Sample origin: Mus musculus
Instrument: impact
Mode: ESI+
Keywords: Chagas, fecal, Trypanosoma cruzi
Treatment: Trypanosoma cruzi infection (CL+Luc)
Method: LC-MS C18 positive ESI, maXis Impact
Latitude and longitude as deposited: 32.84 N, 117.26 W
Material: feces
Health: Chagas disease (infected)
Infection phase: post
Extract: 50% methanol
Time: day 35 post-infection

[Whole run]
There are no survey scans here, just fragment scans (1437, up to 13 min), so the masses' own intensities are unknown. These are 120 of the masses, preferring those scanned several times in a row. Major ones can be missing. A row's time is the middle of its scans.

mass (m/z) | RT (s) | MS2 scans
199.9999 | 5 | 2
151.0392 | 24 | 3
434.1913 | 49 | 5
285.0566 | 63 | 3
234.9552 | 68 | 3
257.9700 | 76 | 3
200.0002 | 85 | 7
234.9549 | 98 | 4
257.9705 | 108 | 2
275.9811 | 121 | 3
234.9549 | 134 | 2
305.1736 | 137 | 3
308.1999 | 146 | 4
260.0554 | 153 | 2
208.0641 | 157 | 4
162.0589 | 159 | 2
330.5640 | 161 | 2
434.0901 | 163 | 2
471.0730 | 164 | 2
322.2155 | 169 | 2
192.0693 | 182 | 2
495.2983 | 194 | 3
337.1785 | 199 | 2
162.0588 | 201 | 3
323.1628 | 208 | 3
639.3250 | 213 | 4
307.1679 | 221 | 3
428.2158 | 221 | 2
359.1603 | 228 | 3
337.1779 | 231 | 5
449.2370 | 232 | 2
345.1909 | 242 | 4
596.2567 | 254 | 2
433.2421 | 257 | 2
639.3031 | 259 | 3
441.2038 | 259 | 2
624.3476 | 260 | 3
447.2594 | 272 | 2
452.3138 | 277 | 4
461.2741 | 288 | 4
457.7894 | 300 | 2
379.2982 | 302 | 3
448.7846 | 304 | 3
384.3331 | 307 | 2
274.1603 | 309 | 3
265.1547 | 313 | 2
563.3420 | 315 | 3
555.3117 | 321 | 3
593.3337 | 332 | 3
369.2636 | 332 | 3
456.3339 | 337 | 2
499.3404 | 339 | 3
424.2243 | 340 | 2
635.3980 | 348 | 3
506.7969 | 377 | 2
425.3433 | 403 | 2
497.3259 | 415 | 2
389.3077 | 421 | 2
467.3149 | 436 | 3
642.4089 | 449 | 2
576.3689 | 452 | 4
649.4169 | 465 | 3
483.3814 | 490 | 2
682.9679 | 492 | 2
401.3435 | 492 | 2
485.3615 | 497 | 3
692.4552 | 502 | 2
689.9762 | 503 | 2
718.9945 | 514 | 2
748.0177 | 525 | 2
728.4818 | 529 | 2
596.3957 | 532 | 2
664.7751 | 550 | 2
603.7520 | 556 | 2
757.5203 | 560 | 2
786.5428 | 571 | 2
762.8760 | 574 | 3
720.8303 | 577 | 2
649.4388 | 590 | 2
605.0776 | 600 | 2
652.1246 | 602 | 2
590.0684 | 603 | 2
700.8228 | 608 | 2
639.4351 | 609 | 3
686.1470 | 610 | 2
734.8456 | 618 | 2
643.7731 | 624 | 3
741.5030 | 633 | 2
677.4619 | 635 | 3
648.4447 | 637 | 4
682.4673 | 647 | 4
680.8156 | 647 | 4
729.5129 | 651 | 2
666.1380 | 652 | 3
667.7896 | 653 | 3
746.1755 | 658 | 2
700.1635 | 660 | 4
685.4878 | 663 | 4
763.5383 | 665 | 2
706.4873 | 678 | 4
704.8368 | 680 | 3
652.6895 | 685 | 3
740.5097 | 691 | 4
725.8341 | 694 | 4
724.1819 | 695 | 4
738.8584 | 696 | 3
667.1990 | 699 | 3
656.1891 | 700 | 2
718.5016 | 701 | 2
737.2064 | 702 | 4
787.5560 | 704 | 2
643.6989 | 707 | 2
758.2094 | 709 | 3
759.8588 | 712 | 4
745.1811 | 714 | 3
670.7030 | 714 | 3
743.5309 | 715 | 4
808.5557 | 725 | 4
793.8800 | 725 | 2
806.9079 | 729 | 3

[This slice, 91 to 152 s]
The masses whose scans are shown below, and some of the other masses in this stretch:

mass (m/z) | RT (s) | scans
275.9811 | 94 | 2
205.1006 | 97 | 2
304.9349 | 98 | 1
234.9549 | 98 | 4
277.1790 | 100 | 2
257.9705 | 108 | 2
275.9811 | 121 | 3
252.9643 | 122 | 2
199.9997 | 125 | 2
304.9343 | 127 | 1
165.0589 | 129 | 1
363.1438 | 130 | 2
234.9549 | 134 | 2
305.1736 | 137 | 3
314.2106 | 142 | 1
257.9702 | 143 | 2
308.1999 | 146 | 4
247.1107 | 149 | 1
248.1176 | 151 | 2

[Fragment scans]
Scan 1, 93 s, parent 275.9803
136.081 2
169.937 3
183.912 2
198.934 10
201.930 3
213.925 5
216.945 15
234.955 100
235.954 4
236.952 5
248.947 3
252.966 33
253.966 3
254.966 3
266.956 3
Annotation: Likely inorganic or metal-containing ion. Confidence 0.80.

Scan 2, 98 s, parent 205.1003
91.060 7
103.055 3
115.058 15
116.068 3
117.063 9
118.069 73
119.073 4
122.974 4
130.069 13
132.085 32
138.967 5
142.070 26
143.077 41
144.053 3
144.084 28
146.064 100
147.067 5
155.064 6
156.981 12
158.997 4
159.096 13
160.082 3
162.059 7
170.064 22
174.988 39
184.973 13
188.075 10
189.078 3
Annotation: C11H13N2O2+; most likely C11H12N2O2 as [M+H]+. No structure assigned. Much of the strong signal is not assigned to this ion.

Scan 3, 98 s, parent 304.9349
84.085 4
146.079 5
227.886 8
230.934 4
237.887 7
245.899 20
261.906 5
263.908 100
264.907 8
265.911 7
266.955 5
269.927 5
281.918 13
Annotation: Likely inorganic or metal-containing ion. Confidence 0.80.

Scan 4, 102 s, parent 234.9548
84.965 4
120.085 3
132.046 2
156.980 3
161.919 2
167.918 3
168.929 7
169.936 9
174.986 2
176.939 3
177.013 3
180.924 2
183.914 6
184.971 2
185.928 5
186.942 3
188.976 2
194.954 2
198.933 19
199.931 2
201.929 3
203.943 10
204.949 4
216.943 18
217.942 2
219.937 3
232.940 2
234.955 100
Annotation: Likely inorganic or metal-containing ion. Confidence 0.80.

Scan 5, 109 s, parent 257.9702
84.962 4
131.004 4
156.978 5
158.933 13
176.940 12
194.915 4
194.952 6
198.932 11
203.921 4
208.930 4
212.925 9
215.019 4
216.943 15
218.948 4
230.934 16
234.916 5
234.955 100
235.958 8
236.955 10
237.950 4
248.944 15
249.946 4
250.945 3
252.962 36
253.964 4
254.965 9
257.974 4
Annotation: Likely inorganic or metal-containing ion. Confidence 0.80.

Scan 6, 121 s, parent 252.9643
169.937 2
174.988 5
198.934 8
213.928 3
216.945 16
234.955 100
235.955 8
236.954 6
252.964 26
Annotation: Likely inorganic or metal-containing ion. Confidence 0.80.

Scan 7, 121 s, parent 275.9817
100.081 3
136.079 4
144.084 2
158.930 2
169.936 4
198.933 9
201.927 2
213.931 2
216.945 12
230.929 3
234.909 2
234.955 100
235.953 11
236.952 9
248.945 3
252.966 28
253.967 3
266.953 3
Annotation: Likely inorganic or metal-containing ion. Confidence 0.80.

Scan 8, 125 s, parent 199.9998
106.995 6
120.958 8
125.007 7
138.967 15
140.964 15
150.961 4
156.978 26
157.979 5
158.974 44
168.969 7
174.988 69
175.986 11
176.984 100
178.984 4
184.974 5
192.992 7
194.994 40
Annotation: Likely inorganic or metal-containing ion. Confidence 0.80.

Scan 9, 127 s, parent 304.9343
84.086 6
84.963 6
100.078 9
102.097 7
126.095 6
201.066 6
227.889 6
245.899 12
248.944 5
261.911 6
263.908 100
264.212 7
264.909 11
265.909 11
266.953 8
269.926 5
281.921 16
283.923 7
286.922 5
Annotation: Likely inorganic or metal-containing ion. Confidence 0.80.

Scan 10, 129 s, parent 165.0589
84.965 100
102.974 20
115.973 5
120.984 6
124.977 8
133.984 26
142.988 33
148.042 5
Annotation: Likely inorganic or metal-containing ion. Confidence 0.80.

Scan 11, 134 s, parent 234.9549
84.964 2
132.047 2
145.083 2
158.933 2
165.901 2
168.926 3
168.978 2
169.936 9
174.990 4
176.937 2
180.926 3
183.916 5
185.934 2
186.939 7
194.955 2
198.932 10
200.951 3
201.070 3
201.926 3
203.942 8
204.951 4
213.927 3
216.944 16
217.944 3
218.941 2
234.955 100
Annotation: Likely inorganic or metal-containing ion. Confidence 0.80.

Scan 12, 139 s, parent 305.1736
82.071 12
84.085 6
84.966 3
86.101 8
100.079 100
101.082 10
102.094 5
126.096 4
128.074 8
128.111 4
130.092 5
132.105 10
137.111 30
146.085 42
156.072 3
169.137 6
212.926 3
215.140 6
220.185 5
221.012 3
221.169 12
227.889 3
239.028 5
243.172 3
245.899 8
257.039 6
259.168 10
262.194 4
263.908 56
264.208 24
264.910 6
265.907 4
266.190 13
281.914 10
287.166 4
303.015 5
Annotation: Best ion formula, uncertain: C13H25N2O6+. This scan alone may not settle the call. Much of the strong signal is not assigned to this ion.

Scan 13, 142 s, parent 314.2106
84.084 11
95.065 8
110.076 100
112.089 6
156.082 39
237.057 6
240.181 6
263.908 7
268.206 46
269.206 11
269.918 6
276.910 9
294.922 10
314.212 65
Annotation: Best ion formula, uncertain: C15H28N3O4+. This scan alone may not settle the call.

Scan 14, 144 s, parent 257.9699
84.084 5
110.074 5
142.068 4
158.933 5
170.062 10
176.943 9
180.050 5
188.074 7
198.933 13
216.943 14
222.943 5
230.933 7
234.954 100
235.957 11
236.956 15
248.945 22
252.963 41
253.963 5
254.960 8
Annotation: Likely inorganic or metal-containing ion. Confidence 0.80.

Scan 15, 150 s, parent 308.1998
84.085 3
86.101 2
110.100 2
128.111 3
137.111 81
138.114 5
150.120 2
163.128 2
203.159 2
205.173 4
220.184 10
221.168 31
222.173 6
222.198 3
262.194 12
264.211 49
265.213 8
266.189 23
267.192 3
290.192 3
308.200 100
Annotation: Best ion formula, uncertain: C16H26N3O3+. This scan alone may not settle the call.

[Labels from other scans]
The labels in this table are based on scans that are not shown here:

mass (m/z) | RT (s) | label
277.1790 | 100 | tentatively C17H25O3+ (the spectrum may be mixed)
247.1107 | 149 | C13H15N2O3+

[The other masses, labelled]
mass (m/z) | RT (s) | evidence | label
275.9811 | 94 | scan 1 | probably an inorganic or metal-containing ion
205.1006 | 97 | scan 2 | probably C11H12N2O2 [M+H]+ (the spectrum may be mixed)
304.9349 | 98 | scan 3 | probably an inorganic or metal-containing ion
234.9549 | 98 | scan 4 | probably an inorganic or metal-containing ion
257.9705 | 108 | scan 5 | probably an inorganic or metal-containing ion
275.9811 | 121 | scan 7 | probably an inorganic or metal-containing ion
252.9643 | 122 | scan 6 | probably an inorganic or metal-containing ion
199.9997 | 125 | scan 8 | probably an inorganic or metal-containing ion
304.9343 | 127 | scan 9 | probably an inorganic or metal-containing ion
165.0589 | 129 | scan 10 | probably an inorganic or metal-containing ion
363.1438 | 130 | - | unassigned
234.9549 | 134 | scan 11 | probably an inorganic or metal-containing ion
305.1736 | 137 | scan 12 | tentatively C13H25N2O6+ (the spectrum may be mixed)
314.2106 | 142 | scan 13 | tentatively C15H28N3O4+
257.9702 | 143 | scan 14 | probably an inorganic or metal-containing ion
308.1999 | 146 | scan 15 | tentatively C16H26N3O3+
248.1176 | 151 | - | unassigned